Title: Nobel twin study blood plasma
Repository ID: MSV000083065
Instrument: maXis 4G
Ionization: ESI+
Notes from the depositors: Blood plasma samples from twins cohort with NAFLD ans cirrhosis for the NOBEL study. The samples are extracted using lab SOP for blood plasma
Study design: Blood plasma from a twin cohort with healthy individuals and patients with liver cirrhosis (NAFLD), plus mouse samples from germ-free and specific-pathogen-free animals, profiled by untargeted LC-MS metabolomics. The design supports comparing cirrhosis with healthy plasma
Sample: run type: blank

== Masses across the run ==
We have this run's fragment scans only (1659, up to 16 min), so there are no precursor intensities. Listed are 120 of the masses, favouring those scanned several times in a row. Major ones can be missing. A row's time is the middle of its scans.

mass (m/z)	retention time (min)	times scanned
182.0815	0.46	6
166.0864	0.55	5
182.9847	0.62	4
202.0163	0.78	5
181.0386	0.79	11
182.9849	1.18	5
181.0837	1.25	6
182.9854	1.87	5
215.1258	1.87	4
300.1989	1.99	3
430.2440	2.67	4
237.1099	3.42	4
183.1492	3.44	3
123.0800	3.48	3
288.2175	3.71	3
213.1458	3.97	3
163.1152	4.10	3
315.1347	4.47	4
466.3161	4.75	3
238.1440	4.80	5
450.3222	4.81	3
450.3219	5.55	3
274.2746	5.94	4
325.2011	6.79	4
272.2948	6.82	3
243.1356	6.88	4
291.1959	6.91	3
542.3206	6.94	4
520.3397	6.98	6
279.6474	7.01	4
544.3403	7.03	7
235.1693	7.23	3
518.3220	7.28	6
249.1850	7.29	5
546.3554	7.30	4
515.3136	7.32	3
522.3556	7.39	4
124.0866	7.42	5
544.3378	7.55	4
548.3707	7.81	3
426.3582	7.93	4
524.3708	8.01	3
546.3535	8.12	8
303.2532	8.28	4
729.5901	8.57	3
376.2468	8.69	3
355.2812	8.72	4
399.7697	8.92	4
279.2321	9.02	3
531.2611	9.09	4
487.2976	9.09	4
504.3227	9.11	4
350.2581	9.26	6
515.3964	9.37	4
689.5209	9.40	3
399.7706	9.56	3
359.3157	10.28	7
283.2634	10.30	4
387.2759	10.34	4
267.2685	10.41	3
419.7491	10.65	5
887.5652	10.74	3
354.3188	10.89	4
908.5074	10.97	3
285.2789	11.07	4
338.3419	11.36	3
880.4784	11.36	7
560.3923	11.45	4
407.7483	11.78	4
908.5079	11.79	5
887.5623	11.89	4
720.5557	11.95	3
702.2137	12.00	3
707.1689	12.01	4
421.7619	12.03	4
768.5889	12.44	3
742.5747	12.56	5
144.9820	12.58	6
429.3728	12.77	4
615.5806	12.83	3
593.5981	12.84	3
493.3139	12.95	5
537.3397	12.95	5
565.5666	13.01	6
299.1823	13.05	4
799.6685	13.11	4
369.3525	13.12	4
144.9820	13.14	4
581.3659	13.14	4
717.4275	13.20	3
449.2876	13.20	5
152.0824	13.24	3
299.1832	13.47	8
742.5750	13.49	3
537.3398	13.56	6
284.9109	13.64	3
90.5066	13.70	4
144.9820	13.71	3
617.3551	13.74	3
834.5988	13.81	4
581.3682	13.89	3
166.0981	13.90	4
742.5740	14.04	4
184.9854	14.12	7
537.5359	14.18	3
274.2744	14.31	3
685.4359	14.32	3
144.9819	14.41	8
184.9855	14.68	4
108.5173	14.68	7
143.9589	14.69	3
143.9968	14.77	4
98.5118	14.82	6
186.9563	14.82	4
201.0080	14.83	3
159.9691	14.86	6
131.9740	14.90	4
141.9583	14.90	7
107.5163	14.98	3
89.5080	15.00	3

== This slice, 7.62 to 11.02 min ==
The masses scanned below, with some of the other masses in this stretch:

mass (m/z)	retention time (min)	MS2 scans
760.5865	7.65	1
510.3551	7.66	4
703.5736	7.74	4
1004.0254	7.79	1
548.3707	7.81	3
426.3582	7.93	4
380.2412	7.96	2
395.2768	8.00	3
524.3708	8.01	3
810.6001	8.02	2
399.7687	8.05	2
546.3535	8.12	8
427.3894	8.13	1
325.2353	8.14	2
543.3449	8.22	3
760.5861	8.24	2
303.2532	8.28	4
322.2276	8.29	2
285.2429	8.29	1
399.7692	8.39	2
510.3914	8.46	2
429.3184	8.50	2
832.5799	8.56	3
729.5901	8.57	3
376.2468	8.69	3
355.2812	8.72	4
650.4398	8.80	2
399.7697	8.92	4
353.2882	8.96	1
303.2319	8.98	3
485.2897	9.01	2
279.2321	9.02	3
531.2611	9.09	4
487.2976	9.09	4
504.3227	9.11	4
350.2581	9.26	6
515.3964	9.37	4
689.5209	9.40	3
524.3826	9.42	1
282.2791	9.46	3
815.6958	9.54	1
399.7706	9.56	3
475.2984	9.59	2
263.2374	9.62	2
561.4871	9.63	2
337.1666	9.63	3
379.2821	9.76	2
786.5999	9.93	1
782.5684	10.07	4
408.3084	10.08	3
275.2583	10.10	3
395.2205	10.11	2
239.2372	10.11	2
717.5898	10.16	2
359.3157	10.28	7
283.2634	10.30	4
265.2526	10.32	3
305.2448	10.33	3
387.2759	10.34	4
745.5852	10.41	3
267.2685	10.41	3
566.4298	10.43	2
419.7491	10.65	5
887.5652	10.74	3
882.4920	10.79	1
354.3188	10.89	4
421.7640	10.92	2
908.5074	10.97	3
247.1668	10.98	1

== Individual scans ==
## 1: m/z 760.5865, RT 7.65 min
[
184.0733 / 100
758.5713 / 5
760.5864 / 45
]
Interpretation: Level 3: PC 34:1 | C42H82NO8P | [M+H]+.

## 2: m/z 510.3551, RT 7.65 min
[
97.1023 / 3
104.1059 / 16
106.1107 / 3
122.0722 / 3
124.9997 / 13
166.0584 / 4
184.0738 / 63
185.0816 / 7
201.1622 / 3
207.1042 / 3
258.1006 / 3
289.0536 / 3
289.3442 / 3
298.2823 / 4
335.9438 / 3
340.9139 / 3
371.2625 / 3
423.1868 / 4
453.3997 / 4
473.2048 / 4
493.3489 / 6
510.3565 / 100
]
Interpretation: lysophosphatidylcholine; LPC 17:0; C25H52NO7P; [M+H]+.

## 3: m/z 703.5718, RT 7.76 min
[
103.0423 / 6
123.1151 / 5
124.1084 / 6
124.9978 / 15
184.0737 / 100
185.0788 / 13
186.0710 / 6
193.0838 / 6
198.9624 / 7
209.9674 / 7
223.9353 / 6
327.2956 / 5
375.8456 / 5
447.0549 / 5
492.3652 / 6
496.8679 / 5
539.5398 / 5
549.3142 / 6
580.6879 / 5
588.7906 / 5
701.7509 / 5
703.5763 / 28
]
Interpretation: Lipid: SM 34:1;O2 (C39H79N2O6P, [M+H]+).

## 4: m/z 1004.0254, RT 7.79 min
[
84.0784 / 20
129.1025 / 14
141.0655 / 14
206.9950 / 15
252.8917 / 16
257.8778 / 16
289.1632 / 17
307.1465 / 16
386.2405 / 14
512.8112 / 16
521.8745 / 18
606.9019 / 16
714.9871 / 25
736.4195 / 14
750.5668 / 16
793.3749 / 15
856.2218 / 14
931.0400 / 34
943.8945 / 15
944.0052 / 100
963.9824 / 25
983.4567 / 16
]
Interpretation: Losses from the precursor: C2H4O2 to 944.0052. Fragments with one fitting formula: 141.0655 C6H9N2O2+, 129.1025 C6H13N2O+.

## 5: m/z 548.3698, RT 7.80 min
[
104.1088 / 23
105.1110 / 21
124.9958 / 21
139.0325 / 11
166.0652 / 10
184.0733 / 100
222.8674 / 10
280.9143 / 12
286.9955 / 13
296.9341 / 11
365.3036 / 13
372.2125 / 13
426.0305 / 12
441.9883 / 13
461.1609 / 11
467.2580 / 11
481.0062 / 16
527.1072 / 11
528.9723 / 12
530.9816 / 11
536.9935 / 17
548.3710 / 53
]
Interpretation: Ion formula probably C28H55NO7P+.

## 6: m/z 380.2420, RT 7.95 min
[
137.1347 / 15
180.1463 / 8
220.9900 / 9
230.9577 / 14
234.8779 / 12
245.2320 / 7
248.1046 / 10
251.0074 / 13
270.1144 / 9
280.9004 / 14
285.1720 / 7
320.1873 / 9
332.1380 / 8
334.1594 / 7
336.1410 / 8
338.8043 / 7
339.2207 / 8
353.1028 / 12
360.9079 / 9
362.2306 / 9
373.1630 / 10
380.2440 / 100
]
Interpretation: Losses from the precursor: H2O to 362.2306. Ion formula probably C21H34NO5+. A better scan would help confirm this.

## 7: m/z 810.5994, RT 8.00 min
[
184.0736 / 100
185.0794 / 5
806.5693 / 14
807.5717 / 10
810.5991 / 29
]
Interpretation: Lipid: PC 38:4 (C46H84NO8P, [M+H]+).

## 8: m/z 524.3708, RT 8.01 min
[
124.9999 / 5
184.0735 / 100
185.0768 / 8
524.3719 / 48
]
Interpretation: Ion formula C26H55NO7P+; adduct and structure open. Likely class: Glycerophospholipids.

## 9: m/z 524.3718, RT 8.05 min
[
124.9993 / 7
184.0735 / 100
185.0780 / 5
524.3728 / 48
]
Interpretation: Ion formula C26H55NO7P+; adduct and structure open. Likely class: Glycerophospholipids.

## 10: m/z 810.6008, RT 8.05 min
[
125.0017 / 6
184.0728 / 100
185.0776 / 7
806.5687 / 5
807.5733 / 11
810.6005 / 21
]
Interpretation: Ion C46H85NO8P+, likely [M+H]+ of C46H84NO8P; structure open. Likely class: Glycerophospholipids.

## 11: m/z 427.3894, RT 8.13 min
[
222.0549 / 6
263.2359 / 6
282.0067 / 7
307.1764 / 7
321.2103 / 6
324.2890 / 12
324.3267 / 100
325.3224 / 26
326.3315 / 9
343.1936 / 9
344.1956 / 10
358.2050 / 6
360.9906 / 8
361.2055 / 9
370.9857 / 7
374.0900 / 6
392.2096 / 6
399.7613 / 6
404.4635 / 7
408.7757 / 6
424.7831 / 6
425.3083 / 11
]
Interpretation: Ion C25H51N2O3+, likely [M+H]+ of C25H50N2O3; structure open.
Structure candidates for C25H50N2O3 [M+H]+, most likely first:
- carboxymethyl-dimethyl-[3-(octadecanoylamino)propyl]azanium, CCCCCCCCCCCCCCCCCC(=O)NCCC[N+](C)(C)CC(=O)[O-]: 0.31
- CC(C)CCCCCCCCCCCCCCC(=O)NCCC[N+](C)(C)CC(=O)[O-]: 0.07
- something else: 0.62

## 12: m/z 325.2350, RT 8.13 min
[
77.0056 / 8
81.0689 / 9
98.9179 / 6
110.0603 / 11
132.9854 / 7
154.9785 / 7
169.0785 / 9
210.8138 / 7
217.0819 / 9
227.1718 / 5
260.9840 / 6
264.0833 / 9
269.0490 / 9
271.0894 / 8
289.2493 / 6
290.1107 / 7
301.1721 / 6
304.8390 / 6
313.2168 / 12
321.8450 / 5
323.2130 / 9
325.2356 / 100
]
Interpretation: Ion formula C17H34NaO4+; adduct and structure open. Another ion of the same compound would help confirm this.

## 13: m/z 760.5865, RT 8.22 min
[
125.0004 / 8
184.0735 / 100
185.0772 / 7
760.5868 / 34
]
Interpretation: Lipid: PC 34:1 (C42H82NO8P, [M+H]+).

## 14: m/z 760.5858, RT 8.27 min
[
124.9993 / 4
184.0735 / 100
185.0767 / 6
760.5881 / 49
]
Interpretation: [M+H]+ of PC 34:1, C42H82NO8P (rule-based lipid annotation). Sum composition; the individual chains are not resolved.

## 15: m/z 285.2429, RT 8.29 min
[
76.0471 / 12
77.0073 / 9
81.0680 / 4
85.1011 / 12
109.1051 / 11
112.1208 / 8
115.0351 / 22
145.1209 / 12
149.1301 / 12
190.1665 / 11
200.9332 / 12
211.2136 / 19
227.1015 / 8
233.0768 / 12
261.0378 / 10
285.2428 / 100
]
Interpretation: Ion formula probably C17H33O3+. A better scan would help confirm this.

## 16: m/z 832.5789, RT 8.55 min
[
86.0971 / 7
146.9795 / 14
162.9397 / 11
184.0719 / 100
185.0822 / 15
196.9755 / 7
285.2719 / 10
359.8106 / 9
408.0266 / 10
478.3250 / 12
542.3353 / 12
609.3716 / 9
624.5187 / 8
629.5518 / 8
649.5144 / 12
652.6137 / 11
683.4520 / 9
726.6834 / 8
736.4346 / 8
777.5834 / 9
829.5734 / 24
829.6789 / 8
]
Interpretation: Ion formula C46H84NNaO8P+; adduct and structure open. Likely class: Glycerophospholipids. Another ion of the same compound would help confirm this.

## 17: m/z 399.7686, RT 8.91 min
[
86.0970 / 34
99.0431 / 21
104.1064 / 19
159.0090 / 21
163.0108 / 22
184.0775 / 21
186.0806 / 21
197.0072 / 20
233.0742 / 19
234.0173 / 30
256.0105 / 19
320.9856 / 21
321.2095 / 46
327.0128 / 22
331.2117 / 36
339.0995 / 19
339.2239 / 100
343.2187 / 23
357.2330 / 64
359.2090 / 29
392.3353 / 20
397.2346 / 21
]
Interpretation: Fragments with one fitting formula: 104.1064 C5H14NO+, 86.0970 C5H12N+.

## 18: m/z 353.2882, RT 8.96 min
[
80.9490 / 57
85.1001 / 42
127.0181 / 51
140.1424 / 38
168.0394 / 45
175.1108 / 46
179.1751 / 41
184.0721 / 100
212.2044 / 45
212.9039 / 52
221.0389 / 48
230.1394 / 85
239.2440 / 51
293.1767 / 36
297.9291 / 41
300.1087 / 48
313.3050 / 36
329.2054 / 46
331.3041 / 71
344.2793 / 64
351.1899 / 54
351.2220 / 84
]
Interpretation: Fragments with one fitting formula: 140.1424 C9H18N+.

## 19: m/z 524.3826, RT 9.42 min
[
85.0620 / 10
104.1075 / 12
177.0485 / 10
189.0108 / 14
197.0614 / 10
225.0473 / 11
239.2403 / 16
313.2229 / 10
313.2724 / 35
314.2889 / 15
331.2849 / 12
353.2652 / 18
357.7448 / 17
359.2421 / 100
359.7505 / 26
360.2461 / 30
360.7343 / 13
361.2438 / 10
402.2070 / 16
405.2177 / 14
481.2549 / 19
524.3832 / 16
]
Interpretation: Fragments with one fitting formula: 104.1075 C5H14NO+.

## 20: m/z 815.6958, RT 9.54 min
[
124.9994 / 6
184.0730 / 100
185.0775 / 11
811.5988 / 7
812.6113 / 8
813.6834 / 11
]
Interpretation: Probably SM 42:2;O2, C47H93N2O6P, as [M+H]+. What was isolated is the M+2 isotope of that ion.

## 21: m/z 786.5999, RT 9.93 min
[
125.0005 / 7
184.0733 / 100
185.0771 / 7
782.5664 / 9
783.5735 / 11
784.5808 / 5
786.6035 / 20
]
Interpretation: Ion formula C44H85NO8P+; adduct and structure open. Likely class: Glycerophospholipids.

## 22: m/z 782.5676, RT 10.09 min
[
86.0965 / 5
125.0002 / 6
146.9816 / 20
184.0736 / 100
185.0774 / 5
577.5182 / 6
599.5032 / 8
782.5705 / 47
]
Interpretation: Ion formula C42H82NNaO8P+; adduct and structure open. Likely class: Glycerophospholipids.

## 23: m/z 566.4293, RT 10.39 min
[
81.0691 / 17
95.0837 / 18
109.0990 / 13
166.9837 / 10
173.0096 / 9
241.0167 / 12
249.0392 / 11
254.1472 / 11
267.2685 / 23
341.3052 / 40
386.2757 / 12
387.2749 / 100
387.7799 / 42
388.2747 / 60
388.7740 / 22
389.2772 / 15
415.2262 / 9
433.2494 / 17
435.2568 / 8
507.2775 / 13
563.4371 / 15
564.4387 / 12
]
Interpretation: Fragments with one fitting formula: 81.0691 C6H9+.

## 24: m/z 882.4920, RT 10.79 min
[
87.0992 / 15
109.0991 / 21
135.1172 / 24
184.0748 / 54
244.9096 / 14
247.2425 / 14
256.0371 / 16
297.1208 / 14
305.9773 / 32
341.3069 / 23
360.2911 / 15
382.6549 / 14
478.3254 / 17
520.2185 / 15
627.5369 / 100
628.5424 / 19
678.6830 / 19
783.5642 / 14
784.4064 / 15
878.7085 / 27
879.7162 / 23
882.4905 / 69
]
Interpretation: Fragments with one fitting formula: 135.1172 C10H15+.

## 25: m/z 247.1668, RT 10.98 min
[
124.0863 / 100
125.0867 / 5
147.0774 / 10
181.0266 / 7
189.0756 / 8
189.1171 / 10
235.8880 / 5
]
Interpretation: Ion formula C14H24NaO2+; adduct and structure open. Another ion of the same compound would help confirm this.

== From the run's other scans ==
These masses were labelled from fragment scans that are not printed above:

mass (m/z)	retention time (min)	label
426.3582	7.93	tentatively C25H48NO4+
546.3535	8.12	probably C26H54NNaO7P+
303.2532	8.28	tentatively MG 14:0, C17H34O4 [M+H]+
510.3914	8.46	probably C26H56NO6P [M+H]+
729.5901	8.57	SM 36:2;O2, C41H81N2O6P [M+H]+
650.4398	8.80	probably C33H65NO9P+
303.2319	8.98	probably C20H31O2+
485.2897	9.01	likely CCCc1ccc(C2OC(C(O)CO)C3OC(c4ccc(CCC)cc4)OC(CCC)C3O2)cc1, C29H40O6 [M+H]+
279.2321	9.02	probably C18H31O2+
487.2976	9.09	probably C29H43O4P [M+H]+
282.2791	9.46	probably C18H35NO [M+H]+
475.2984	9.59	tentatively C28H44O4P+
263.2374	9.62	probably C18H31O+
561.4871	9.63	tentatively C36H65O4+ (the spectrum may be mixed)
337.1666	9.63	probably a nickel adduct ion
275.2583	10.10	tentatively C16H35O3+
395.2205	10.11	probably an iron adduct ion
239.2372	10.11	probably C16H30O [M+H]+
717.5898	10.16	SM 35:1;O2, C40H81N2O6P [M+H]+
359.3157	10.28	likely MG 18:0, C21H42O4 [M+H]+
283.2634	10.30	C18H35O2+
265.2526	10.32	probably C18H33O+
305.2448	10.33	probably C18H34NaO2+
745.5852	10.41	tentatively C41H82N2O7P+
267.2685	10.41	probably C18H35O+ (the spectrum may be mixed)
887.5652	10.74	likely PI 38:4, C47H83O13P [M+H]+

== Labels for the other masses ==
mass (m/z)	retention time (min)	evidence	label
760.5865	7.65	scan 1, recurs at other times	PC 34:1, C42H82NO8P [M+H]+ (perhaps background, or a peak's tail)
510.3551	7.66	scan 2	LPC 17:0, C25H52NO7P [M+H]+
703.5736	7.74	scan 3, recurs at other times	SM 34:1;O2, C39H79N2O6P [M+H]+ (perhaps background, or a peak's tail)
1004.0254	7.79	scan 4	unknown
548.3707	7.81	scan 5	tentatively C28H55NO7P+
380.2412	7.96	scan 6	tentatively C21H34NO5+
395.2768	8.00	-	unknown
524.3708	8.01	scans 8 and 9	C26H55NO7P+
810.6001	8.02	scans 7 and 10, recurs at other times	PC 38:4, C46H84NO8P [M+H]+ (perhaps background, or a peak's tail)
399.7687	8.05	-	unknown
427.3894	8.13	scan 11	probably C25H50N2O3 [M+H]+
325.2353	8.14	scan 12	probably C17H34NaO4+
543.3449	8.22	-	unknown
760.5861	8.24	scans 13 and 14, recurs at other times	PC 34:1, C42H82NO8P [M+H]+ (perhaps background, or a peak's tail)
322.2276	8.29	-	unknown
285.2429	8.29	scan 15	tentatively C17H33O3+
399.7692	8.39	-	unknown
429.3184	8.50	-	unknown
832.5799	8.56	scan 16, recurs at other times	probably C46H84NNaO8P+ (perhaps background, or a peak's tail)
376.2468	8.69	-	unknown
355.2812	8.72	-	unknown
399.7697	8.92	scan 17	unknown
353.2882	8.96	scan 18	unknown
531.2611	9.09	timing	probably [M+2Na-H]+ of the molecule that gives 487.2976 (C29H43O4P)
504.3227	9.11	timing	probably [M+NH4]+ of the molecule that gives 487.2976 (C29H43O4P)
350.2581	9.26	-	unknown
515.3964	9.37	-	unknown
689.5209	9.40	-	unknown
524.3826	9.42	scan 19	unknown
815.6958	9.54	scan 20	perhaps an isotope peak of C47H94N2O6P+
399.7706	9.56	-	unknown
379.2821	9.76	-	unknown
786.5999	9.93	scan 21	C44H85NO8P+
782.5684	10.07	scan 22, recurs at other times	C42H82NNaO8P+ (perhaps background, or a peak's tail)
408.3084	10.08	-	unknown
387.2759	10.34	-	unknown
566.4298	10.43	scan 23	unknown
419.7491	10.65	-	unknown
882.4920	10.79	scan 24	unknown
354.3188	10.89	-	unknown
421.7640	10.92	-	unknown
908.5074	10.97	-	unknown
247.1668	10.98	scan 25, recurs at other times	probably C14H24NaO2+ (perhaps background, or a peak's tail)

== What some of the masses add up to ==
- At 9.09 min, 3 masses probably come from one molecule, C29H43O4P: 487.2976 [M+H]+, 504.3227 [M+NH4]+ and 531.2611 [M+2Na-H]+.